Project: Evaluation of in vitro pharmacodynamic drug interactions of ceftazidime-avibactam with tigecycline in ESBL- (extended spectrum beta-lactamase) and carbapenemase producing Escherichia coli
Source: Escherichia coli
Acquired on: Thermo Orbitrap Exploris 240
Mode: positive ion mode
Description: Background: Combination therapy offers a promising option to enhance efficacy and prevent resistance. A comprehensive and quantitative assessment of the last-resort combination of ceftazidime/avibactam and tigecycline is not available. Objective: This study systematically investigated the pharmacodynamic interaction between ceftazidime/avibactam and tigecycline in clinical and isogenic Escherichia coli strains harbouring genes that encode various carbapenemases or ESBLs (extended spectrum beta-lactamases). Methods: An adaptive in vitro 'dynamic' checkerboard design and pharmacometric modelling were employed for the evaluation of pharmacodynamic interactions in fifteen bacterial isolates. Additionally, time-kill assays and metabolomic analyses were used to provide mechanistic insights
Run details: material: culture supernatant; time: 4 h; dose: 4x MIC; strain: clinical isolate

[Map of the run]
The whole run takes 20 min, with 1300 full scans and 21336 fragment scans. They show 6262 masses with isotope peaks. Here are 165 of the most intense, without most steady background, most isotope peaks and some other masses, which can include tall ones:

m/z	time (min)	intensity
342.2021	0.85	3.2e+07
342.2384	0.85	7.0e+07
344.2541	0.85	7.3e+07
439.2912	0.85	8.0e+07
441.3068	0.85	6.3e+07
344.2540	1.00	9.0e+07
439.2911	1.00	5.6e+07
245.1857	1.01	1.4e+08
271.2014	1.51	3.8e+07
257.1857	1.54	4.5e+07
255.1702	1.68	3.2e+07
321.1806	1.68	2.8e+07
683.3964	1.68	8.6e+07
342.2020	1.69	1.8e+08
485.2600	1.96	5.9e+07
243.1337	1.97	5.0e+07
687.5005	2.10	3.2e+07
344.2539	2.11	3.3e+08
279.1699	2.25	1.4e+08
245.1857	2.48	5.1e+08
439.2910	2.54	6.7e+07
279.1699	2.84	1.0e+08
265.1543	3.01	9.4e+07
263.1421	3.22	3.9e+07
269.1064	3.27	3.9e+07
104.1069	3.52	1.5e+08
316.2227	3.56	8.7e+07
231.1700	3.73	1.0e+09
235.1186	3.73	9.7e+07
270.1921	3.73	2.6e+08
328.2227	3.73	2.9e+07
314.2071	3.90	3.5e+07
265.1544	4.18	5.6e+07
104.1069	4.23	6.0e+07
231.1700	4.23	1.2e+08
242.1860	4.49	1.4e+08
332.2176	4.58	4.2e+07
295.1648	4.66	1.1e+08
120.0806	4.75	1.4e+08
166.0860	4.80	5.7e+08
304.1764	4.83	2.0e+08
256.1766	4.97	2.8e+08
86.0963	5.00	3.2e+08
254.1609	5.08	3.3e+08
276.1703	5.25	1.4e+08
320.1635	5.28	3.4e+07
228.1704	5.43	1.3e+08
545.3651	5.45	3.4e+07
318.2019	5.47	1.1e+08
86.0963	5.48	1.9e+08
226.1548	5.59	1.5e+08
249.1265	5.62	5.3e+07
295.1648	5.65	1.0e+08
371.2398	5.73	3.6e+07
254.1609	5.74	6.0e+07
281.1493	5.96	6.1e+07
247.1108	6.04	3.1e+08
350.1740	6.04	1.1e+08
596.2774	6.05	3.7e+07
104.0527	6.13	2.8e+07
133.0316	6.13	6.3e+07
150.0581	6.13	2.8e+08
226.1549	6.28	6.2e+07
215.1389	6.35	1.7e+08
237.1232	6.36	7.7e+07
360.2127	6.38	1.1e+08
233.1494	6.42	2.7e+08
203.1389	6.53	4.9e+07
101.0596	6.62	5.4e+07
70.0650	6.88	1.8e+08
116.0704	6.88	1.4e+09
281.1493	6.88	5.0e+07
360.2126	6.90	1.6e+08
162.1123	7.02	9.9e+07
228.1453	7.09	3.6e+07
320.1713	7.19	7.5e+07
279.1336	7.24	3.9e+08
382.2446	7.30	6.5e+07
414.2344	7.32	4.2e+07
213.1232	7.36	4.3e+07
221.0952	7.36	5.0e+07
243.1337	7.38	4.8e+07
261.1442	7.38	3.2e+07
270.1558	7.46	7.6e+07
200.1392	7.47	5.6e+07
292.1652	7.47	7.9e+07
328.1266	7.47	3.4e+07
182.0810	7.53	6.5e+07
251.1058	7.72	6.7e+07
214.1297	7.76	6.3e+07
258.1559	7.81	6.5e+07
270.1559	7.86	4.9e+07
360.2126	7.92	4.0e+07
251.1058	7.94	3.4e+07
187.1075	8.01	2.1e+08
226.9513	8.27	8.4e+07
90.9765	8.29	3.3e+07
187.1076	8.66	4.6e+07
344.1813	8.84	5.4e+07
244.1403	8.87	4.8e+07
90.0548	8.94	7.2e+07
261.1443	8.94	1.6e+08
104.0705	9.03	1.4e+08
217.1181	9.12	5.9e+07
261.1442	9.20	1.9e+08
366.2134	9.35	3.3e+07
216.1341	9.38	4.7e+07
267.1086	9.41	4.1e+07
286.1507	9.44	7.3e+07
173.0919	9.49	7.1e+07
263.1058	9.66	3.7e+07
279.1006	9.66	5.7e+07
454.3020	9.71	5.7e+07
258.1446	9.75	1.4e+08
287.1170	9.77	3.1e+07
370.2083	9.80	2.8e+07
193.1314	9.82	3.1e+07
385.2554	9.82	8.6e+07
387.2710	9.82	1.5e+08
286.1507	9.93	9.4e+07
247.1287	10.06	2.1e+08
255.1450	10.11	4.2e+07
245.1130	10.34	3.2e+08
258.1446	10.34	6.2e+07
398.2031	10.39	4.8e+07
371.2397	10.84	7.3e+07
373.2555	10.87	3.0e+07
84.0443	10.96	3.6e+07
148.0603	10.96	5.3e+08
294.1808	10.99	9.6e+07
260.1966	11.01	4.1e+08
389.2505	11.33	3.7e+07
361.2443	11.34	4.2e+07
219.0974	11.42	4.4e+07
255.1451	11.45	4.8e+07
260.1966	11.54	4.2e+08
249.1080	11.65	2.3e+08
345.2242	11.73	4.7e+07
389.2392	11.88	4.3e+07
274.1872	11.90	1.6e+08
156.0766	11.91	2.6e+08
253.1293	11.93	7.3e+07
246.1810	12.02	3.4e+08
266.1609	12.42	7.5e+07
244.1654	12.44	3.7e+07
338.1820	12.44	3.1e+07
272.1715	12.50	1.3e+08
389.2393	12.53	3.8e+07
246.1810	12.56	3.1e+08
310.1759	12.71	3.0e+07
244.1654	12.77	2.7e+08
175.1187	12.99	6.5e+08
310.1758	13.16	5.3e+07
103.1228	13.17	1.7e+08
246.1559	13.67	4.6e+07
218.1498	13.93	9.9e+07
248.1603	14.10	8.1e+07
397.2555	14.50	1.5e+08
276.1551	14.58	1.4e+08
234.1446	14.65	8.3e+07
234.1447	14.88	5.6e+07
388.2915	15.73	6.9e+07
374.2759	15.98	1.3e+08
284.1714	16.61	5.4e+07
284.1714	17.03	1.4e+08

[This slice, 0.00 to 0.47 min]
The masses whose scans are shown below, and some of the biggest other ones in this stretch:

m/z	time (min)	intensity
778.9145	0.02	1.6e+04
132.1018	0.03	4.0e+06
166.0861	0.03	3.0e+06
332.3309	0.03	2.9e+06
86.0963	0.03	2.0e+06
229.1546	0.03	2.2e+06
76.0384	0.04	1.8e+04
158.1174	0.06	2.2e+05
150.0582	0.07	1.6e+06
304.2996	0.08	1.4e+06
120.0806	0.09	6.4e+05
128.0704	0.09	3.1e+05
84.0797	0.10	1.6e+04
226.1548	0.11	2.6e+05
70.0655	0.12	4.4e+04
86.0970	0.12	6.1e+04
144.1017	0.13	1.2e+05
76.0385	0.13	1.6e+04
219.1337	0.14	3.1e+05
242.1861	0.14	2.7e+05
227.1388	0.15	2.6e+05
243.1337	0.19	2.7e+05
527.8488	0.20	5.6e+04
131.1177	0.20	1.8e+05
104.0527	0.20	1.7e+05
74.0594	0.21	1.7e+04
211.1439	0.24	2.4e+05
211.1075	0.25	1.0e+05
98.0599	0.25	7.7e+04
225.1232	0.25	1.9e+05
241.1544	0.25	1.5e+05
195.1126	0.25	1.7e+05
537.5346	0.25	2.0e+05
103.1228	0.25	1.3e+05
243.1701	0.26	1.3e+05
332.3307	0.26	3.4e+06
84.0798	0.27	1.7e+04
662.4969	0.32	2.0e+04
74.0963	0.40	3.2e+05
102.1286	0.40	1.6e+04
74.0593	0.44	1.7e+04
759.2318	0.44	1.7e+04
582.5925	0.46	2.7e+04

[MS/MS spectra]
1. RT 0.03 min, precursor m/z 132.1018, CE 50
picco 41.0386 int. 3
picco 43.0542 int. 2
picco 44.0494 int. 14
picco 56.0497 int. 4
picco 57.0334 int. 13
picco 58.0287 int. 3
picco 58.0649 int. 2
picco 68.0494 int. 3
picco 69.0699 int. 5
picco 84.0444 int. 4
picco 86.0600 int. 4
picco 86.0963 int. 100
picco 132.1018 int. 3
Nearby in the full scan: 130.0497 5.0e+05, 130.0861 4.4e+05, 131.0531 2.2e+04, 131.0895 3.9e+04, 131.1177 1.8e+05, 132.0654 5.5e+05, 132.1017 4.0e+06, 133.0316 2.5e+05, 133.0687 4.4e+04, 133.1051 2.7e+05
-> C6H13NO2, [M+H]+: Leucine or an isomer (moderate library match). CC(C)CC(N)C(=O)O The spectrum does not separate it from Norleucine (CCCCC(N)C(=O)O). Compound class: Carboxylic acids and derivatives.
Annotated peaks:
  41.0386 C3H5+
  43.0542 C3H7+
  44.0494 C2H6N+
  69.0699 C5H9+
  86.0963 C5H12N+
  132.1018 precursor

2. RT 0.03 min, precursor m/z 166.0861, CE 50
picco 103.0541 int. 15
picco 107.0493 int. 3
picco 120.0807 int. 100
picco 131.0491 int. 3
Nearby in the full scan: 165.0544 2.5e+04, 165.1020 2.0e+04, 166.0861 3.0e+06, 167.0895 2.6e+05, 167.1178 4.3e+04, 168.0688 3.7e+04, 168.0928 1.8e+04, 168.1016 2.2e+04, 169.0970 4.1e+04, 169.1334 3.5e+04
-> Putatively Phenylalanine (C9H11NO2, [M+H]+): NC(Cc1ccccc1)C(=O)O. Compound class: Organic acids and derivatives / Carboxylic acids and derivatives.
Annotated peaks:
  103.0541 C8H7+
  107.0493 C7H7O+
  120.0807 C8H10N+
  131.0491 C9H7O+

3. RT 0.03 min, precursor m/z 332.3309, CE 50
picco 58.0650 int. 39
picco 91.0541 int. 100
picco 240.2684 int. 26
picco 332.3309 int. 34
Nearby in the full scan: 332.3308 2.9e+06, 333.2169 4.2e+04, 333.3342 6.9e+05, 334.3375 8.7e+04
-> [M]+ of C23H42N: Benzyl-dimethyl-tetradecylammonium, CCCCCCCCCCCCCC[N+](C)(C)Cc1ccccc1, or an isomer much like it. Likely class: Benzene and substituted derivatives.
Annotated peaks:
  58.0650 C3H8N+
  91.0541 C7H7+
  240.2684 C16H34N+
  332.3309 precursor

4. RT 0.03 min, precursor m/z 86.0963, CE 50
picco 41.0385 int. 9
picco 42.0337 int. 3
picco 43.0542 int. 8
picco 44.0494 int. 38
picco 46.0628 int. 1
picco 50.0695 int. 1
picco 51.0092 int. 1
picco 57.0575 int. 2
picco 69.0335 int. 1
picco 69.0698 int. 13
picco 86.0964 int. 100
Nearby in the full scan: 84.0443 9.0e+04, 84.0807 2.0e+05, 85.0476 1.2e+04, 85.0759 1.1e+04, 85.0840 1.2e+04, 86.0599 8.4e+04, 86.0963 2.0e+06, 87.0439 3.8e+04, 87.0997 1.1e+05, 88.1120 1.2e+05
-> The ion is C5H12N+. May be an in-source fragment.
Annotated peaks:
  41.0385 C3H5+
  42.0337 C2H4N+
  43.0542 C3H7+
  44.0494 C2H6N+
  69.0698 C5H9+
  86.0964 precursor

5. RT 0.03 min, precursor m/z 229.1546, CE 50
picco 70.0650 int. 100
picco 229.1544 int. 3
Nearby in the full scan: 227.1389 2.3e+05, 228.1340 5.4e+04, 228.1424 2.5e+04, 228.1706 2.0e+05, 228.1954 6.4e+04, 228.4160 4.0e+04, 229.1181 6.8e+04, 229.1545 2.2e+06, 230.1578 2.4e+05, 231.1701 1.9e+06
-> The ion is C11H21N2O3+.
Annotated peaks:
  70.0650 C4H8N+
  229.1544 precursor
Candidates for C11H20N2O3 [M+H]+, with the chance of each:
  Pro-ile, CCC(C)C(NC(=O)C1CCCN1)C(=O)O: 15%
  other: 85%

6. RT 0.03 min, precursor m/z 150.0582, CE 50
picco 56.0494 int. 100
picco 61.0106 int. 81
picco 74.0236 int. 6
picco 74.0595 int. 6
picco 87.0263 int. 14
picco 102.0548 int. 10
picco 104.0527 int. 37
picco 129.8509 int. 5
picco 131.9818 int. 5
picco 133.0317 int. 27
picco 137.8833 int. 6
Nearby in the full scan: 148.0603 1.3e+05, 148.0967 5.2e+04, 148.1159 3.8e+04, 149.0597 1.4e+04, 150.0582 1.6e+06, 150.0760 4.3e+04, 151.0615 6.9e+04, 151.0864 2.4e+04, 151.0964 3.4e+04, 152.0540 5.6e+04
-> Putatively Methionine (C5H11NO2S, [M+H]+): CSCCC(N)C(=O)O. Belongs to Organic acids and derivatives > Carboxylic acids and derivatives.
Annotated peaks:
  56.0494 C3H6N+
  61.0106 C2H5S+
  74.0236 C2H4NO2+
  74.0595 C3H8NO+
  87.0263 C4H7S+
  102.0548 C4H8NO2+
  104.0527 C4H10NS+
  133.0317 C5H9O2S+

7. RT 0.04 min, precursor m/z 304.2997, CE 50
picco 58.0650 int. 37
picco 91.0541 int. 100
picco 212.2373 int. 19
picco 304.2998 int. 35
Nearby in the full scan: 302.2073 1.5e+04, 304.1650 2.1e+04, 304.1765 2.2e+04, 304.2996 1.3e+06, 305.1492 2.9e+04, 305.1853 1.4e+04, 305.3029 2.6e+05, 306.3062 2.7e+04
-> [M]+ of C21H38N: Benzododecinium, CCCCCCCCCCCC[N+](C)(C)Cc1ccccc1, or an isomer much like it. Likely class: Benzene and substituted derivatives.
Annotated peaks:
  58.0650 C3H8N+
  91.0541 C7H7+
  212.2373 C14H30N+
  304.2998 precursor

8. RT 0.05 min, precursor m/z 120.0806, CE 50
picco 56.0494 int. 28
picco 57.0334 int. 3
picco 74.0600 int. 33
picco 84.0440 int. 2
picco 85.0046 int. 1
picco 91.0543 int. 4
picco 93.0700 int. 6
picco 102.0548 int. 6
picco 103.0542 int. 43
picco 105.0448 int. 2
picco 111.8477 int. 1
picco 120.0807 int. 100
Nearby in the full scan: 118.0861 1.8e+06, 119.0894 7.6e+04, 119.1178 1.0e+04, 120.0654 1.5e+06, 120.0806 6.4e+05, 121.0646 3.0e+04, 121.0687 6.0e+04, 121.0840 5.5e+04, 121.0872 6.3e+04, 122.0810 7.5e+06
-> The ion is C8H10N+. May be an in-source fragment.
Annotated peaks:
  56.0494 C3H6N+
  91.0543 C7H7+
  93.0700 C7H9+
  103.0542 C8H7+
  120.0807 precursor

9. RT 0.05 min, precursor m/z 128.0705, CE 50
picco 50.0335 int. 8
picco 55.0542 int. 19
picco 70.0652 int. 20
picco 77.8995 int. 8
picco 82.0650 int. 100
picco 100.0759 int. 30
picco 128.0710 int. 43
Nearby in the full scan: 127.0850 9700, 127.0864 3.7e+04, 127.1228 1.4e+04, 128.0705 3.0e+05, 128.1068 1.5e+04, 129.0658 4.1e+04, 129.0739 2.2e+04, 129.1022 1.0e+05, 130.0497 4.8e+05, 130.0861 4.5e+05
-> The ion is C6H10NO2+.
Annotated peaks:
  55.0542 C4H7+
  70.0652 C4H8N+
  82.0650 C5H8N+
  100.0759 C5H10NO+
  128.0710 precursor

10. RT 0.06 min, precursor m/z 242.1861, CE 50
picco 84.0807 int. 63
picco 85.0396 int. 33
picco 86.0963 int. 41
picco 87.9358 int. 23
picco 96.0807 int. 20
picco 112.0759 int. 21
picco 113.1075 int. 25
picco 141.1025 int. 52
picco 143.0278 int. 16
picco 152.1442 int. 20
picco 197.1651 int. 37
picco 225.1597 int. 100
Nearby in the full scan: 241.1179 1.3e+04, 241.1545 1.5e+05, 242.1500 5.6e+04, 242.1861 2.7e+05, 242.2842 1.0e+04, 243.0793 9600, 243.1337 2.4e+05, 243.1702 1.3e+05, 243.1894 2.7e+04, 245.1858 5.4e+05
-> C12H24N3O2+; most likely C12H23N3O2 as [M+H]+. No structure assigned.
Annotated peaks:
  84.0807 C5H10N+
  85.0396 C3H5N2O+
  86.0963 C5H12N+
  96.0807 C6H10N+
  112.0759 C6H10NO+
  113.1075 C6H13N2+
  141.1025 C7H13N2O+
  152.1442 C10H18N+
  197.1651 C11H21N2O+
  225.1597 C12H21N2O2+
Candidates for C12H23N3O2 [M+H]+, with the chance of each:
  3-(4-aminobutyl)-6-(2-methylpropyl)piperazine-2,5-dione, CC(C)CC1NC(=O)C(CCCCN)NC1=O: 34%
  3-(4-aminobutyl)-6-[(2S)-butan-2-yl]piperazine-2,5-dione, CCC(C)C1NC(=O)C(CCCCN)NC1=O (in silico): 12%
  other: 54%

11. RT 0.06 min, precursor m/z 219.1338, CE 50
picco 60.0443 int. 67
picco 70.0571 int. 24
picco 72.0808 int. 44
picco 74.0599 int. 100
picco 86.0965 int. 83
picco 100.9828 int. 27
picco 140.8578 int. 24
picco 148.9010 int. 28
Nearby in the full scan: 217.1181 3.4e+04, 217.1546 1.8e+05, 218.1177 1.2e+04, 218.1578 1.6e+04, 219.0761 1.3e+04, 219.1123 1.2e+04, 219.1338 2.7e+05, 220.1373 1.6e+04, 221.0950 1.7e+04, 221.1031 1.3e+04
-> C9H19N2O4+; most likely C9H18N2O4 as [M+H]+. No structure assigned. Likely class: Carboxylic acids and derivatives.
Annotated peaks:
  60.0443 C2H6NO+
  72.0808 C4H10N+
  74.0599 C3H8NO+
  86.0965 C5H12N+

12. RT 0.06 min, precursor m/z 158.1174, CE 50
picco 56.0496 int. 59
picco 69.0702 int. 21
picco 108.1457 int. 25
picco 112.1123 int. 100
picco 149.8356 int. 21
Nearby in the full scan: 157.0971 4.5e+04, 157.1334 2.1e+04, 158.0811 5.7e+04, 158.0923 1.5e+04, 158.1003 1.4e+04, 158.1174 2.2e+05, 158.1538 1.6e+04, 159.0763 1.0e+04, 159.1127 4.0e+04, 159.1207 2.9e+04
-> C8H16NO2+; most likely C8H15NO2 as [M+H]+. No structure assigned. Likely class: Carboxylic acids and derivatives.
Annotated peaks:
  56.0496 C3H6N+
  69.0702 C5H9+
  112.1123 C7H14N+
Candidates for C8H15NO2 [M+H]+, with the chance of each:
  azocane-2-carboxylic acid, O=C(O)C1CCCCCCN1: 37%
  other: 63%

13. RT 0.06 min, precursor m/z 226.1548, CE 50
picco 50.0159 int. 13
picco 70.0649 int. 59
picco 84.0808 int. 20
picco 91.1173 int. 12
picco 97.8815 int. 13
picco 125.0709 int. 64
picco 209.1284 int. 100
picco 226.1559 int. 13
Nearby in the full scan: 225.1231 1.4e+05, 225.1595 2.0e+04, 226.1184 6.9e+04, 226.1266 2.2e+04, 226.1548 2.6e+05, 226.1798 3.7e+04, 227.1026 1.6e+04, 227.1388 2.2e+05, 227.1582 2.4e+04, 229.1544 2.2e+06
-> C11H20N3O2+; most likely C11H19N3O2 as [M+H]+. No structure assigned. Likely class: Carboxylic acids and derivatives.
Annotated peaks:
  50.0159 C4H2+•
  70.0649 C4H8N+
  84.0808 C5H10N+
  125.0709 C6H9N2O+
  209.1284 C11H17N2O2+
  226.1559 precursor

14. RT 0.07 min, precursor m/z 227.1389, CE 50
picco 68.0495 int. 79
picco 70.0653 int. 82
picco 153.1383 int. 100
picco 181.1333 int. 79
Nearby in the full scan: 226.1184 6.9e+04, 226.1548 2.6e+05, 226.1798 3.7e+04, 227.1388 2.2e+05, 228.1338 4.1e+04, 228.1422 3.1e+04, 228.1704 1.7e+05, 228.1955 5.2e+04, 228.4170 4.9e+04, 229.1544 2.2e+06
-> C11H19N2O3+; most likely C11H18N2O3 as [M+H]+. No structure assigned. Likely class: Carboxylic acids and derivatives.
Annotated peaks:
  68.0495 C4H6N+
  70.0653 C4H8N+
  153.1383 C9H17N2+
  181.1333 C10H17N2O+

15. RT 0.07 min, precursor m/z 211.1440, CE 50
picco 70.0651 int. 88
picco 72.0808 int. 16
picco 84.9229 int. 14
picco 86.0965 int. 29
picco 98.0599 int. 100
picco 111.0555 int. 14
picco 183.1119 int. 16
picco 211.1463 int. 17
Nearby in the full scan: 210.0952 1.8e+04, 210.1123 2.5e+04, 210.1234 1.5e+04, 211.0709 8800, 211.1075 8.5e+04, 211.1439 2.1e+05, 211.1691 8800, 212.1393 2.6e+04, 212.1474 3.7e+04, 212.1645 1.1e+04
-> The ion is C11H19N2O2+. Likely class: Carboxylic acids and derivatives.
Annotated peaks:
  70.0651 C4H8N+
  72.0808 C4H10N+
  86.0965 C5H12N+
  98.0599 C5H8NO+
  111.0555 C5H7N2O+
  183.1119 C9H15N2O2+
  211.1463 precursor

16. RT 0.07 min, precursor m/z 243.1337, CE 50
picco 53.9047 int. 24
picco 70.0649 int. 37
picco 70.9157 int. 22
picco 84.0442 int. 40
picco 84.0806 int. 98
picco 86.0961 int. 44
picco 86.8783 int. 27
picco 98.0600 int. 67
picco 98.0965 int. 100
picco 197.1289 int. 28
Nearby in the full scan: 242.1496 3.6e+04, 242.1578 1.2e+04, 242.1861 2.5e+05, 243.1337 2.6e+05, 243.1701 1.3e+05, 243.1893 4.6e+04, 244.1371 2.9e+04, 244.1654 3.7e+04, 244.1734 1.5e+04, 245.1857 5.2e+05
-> The ion is C11H19N2O4+.
Annotated peaks:
  70.0649 C4H8N+
  84.0442 C4H6NO+
  84.0806 C5H10N+
  86.0961 C5H12N+
  98.0600 C5H8NO+
  98.0965 C6H12N+
  197.1289 C10H17N2O2+

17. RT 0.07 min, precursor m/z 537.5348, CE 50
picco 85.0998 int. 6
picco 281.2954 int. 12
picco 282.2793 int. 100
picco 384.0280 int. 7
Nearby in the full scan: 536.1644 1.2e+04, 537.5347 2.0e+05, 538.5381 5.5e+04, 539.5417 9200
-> The ion is C34H69N2O2+.
Annotated peaks:
  281.2954 C18H37N2+
  282.2793 C18H36NO+
Candidates for C34H68N2O2 [M+H]+, with the chance of each:
  N-[2-(hexadecanoylamino)ethyl]hexadecanamide, CCCCCCCCCCCCCCCC(=O)NCCNC(=O)CCCCCCCCCCCCCCC: 28%
  2-hexyl-N-[2-(2-hexyldecanoylamino)ethyl]decanamide, CCCCCCCCC(CCCCCC)C(=O)NCCNC(=O)C(CCCCCC)CCCCCCCC: 4%
  other: 68%

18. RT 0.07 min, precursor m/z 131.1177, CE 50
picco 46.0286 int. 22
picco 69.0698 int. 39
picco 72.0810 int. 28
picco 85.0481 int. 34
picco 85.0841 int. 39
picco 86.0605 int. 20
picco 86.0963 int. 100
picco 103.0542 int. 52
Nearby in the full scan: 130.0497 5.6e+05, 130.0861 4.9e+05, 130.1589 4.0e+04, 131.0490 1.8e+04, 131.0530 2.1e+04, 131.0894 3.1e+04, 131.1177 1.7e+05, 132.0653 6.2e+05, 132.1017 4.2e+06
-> C6H15N2O+; most likely C6H14N2O as [M+H]+. No structure assigned. Likely class: Carboxylic acids and derivatives.
Annotated peaks:
  46.0286 CH4NO+
  69.0698 C5H9+
  72.0810 C4H10N+
  86.0605 C4H8NO+
  86.0963 C5H12N+
Candidates for C6H14N2O [M+H]+, with the chance of each:
  N-(5-aminopentyl)formamide, NCCCCCNC=O: 45%
  other: 55%

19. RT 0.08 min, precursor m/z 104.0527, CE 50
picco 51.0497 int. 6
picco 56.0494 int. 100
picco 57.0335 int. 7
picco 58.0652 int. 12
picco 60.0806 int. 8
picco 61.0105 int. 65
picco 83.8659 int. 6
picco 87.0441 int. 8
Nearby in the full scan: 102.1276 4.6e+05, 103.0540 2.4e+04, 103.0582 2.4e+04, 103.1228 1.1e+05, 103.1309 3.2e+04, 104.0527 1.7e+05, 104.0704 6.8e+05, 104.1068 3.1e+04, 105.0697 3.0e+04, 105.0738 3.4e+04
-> The ion is C4H10NS+. May be an in-source fragment.
Annotated peaks:
  56.0494 C3H6N+
  58.0652 C3H8N+
  60.0806 C3H10N+
  61.0105 C2H5S+

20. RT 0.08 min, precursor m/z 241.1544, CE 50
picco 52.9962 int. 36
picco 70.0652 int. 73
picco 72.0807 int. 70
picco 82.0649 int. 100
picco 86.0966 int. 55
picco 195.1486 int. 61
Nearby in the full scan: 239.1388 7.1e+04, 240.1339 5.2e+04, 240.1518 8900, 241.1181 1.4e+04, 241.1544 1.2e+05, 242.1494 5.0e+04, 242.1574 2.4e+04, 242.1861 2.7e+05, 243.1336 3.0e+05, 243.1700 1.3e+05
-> The ion is C12H21N2O3+. Likely class: Carboxylic acids and derivatives.
Annotated peaks:
  70.0652 C4H8N+
  72.0807 C4H10N+
  82.0649 C5H8N+
  86.0966 C5H12N+
  195.1486 C11H19N2O+

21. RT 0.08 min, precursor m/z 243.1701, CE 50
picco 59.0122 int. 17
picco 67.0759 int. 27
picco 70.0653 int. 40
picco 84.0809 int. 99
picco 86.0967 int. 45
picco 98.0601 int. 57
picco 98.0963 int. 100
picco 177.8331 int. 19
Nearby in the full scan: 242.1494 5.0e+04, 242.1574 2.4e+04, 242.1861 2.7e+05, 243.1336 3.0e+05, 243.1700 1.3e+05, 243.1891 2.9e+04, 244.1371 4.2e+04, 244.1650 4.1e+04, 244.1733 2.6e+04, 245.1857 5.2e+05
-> The ion is C12H23N2O3+.
Annotated peaks:
  59.0122 C2H3O2+
  70.0653 C4H8N+
  84.0809 C5H10N+
  86.0967 C5H12N+
  98.0601 C5H8NO+
  98.0963 C6H12N+

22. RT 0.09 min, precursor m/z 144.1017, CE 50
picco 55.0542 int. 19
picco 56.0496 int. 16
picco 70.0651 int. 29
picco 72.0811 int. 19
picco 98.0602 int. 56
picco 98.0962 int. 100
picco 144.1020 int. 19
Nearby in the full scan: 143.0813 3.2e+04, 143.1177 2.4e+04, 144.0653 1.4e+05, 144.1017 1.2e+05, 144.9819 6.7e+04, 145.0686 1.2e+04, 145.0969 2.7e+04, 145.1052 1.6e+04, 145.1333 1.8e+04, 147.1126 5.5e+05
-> The ion is C7H14NO2+.
Annotated peaks:
  55.0542 C4H7+
  56.0496 C3H6N+
  70.0651 C4H8N+
  72.0811 C4H10N+
  98.0602 C5H8NO+
  98.0962 C6H12N+
  144.1020 precursor

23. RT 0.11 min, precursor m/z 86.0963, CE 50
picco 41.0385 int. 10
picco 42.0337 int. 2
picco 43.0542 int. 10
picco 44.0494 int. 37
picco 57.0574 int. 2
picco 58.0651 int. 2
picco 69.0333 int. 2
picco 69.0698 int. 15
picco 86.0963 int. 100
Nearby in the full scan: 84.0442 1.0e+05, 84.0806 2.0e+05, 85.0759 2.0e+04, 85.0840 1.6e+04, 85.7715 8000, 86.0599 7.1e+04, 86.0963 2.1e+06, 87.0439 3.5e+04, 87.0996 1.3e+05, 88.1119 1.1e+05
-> The ion is C5H12N+. May be an in-source fragment.
Annotated peaks:
  41.0385 C3H5+
  42.0337 C2H4N+
  43.0542 C3H7+
  44.0494 C2H6N+
  58.0651 C3H8N+
  69.0698 C5H9+
  86.0963 precursor

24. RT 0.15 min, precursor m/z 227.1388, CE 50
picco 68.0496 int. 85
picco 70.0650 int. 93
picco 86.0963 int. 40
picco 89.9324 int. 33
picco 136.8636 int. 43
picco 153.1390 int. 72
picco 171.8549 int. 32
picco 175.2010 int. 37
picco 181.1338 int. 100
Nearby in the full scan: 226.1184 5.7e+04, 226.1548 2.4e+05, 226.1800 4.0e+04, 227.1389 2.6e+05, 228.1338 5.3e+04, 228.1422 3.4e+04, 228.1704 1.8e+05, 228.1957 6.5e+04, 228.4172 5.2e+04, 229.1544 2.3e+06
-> C11H19N2O3+; most likely C11H18N2O3 as [M+H]+. No structure assigned. Likely class: Carboxylic acids and derivatives.
Annotated peaks:
  68.0496 C4H6N+
  70.0650 C4H8N+
  86.0963 C5H12N+
  153.1390 C9H17N2+
  181.1338 C10H17N2O+

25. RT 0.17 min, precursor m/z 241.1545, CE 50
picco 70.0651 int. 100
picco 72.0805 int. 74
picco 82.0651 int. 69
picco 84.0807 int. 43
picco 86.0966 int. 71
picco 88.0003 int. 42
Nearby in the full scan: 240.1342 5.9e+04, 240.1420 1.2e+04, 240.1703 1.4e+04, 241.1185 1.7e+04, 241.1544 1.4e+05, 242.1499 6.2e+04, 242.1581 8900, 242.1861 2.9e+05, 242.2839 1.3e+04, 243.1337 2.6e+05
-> The ion is C12H21N2O3+. Likely class: Carboxylic acids and derivatives.
Annotated peaks:
  70.0651 C4H8N+
  72.0805 C4H10N+
  82.0651 C5H8N+
  84.0807 C5H10N+
  86.0966 C5H12N+

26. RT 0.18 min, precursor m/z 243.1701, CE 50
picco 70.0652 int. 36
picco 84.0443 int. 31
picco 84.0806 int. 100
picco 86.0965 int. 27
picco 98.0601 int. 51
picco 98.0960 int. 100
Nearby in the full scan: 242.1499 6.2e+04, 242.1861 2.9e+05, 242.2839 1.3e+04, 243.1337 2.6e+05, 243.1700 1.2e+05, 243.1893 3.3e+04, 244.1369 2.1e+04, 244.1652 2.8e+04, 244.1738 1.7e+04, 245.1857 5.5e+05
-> The ion is C12H23N2O3+.
Annotated peaks:
  70.0652 C4H8N+
  84.0443 C4H6NO+
  84.0806 C5H10N+
  86.0965 C5H12N+
  98.0601 C5H8NO+
  98.0960 C6H12N+

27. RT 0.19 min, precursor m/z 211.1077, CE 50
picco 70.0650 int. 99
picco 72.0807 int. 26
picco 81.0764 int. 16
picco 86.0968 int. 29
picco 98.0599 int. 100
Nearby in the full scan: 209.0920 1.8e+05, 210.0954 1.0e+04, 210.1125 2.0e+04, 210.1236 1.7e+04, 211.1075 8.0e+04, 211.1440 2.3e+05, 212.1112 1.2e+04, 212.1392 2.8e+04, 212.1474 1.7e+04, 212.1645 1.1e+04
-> The ion is C10H15N2O3+.
Annotated peaks:
  70.0650 C4H8N+
  72.0807 C4H10N+
  86.0968 C5H12N+
  98.0599 C5H8NO+

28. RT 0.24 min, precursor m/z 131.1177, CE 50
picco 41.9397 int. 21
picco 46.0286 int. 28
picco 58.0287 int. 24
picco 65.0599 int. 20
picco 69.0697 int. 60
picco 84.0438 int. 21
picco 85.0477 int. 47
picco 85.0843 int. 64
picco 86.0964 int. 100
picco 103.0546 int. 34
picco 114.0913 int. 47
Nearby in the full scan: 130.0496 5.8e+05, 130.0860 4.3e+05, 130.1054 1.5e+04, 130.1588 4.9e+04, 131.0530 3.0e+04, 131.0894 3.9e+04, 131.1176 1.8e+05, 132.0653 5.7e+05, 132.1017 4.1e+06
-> C6H15N2O+; most likely C6H14N2O as [M+H]+. No structure assigned. Likely class: Carboxylic acids and derivatives.
Annotated peaks:
  46.0286 CH4NO+
  58.0287 C2H4NO+
  69.0697 C5H9+
  86.0964 C5H12N+
  114.0913 C6H12NO+
Candidates for C6H14N2O [M+H]+, with the chance of each:
  N-(5-aminopentyl)formamide, NCCCCCNC=O: 45%
  other: 55%

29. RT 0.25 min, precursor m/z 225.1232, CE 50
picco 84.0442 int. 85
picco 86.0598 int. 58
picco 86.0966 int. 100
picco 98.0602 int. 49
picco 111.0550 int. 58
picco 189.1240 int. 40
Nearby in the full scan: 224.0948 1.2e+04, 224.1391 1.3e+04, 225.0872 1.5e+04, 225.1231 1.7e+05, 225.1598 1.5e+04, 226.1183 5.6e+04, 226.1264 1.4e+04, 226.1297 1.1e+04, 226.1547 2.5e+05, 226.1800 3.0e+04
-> The ion is C11H17N2O3+.
Annotated peaks:
  84.0442 C4H6NO+
  86.0598 C4H8NO+
  86.0966 C5H12N+
  98.0602 C5H8NO+
  111.0550 C5H7N2O+

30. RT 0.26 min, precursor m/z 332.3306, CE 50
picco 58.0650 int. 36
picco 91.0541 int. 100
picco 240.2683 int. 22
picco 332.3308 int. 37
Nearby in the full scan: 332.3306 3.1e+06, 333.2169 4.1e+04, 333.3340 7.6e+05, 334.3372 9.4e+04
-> The ion is C23H42N+. Likely class: Benzene and substituted derivatives.
Annotated peaks:
  58.0650 C3H8N+
  91.0541 C7H7+
  240.2683 C16H34N+
  332.3308 precursor

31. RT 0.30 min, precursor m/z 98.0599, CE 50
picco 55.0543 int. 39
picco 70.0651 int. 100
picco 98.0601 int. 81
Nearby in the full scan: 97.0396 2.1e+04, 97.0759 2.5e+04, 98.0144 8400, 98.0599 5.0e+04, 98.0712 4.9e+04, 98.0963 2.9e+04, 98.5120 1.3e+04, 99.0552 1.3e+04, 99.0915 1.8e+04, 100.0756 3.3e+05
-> The ion is C5H8NO+.
Annotated peaks:
  55.0543 C4H7+
  70.0651 C4H8N+
  98.0601 precursor

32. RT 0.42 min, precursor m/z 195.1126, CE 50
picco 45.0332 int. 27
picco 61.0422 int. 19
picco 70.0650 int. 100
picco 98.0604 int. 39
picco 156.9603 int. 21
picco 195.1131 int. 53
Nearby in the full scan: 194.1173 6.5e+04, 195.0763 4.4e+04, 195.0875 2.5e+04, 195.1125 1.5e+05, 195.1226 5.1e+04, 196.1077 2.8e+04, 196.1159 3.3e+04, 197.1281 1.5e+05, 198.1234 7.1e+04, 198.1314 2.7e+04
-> C10H15N2O2+; most likely C10H14N2O2 as [M+H]+. No structure assigned.
Annotated peaks:
  45.0332 C2H5O+
  70.0650 C4H8N+
  98.0604 C5H8NO+
  195.1131 precursor
Candidates for C10H14N2O2 [M+H]+, with the chance of each:
  O=C1C2CCCN2C(=O)C2CCCN12: 44%
  other: 56%

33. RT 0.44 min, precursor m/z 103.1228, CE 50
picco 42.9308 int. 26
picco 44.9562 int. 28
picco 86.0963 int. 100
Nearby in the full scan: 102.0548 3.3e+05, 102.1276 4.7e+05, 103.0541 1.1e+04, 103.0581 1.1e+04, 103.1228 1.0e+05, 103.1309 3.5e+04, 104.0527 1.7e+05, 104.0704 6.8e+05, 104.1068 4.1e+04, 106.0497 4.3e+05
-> C5H15N2+; most likely C5H14N2 as [M+H]+. No structure assigned. Likely class: Organonitrogen compounds.
Annotated peaks:
  86.0963 C5H12N+

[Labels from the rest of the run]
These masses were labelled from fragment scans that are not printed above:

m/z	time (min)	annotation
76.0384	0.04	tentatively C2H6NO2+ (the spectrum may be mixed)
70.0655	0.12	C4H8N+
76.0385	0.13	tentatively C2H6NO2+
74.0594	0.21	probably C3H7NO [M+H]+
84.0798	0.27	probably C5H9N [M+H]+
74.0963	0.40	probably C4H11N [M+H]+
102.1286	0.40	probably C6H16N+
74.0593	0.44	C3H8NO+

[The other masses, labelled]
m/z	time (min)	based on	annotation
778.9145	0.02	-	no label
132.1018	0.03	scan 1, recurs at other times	tentatively Leucine or an isomer, C6H13NO2 [M+H]+ (perhaps background, or a peak's tail)
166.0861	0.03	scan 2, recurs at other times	putatively Phenylalanine, C9H11NO2 [M+H]+ (perhaps background, or a peak's tail)
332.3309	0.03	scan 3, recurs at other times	Benzyl-dimethyl-tetradecylammonium or an isomer, C23H42N [M]+, usually a lab contaminant (perhaps background, or a peak's tail)
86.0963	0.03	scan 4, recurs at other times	C5H12N+ (perhaps background, or a peak's tail)
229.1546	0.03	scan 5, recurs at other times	C11H21N2O3+ (perhaps background, or a peak's tail)
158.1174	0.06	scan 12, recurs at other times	probably C8H15NO2 [M+H]+ (perhaps background, or a peak's tail)
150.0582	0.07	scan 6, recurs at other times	putatively Methionine, C5H11NO2S [M+H]+ (perhaps background, or a peak's tail)
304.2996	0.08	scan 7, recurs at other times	Benzododecinium or an isomer, C21H38N [M]+, usually a lab contaminant (perhaps background, or a peak's tail)
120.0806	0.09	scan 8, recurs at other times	C8H10N+ (perhaps background, or a peak's tail)
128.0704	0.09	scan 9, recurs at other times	C6H10NO2+ (perhaps background, or a peak's tail)
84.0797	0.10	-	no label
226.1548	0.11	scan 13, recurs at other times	probably C11H19N3O2 [M+H]+ (perhaps background, or a peak's tail)
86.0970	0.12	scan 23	C5H12N+
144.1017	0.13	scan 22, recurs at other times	C7H14NO2+ (perhaps background, or a peak's tail)
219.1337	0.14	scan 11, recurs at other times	probably C9H18N2O4 [M+H]+ (perhaps background, or a peak's tail)
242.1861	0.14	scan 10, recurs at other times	probably C12H23N3O2 [M+H]+ (perhaps background, or a peak's tail)
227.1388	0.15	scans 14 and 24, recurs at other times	probably C11H18N2O3 [M+H]+ (perhaps background, or a peak's tail)
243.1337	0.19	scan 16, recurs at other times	C11H19N2O4+ (perhaps background, or a peak's tail)
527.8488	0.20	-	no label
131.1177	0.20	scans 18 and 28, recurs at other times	probably C6H14N2O [M+H]+ (perhaps background, or a peak's tail)
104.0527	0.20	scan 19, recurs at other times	C4H10NS+ (perhaps background, or a peak's tail)
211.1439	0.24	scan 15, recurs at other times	C11H19N2O2+ (perhaps background, or a peak's tail)
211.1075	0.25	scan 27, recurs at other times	C10H15N2O3+ (perhaps background, or a peak's tail)
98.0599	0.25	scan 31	C5H8NO+
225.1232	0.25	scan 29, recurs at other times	C11H17N2O3+ (perhaps background, or a peak's tail)
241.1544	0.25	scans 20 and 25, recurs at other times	C12H21N2O3+ (perhaps background, or a peak's tail)
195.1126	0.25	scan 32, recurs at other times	probably C10H14N2O2 [M+H]+ (perhaps background, or a peak's tail)
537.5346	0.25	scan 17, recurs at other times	C34H69N2O2+ (perhaps background, or a peak's tail)
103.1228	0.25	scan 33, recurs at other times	probably C5H14N2 [M+H]+ (perhaps background, or a peak's tail)
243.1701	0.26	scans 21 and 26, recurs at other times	C12H23N2O3+ (perhaps background, or a peak's tail)
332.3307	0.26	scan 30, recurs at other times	C23H42N+ (perhaps background, or a peak's tail)
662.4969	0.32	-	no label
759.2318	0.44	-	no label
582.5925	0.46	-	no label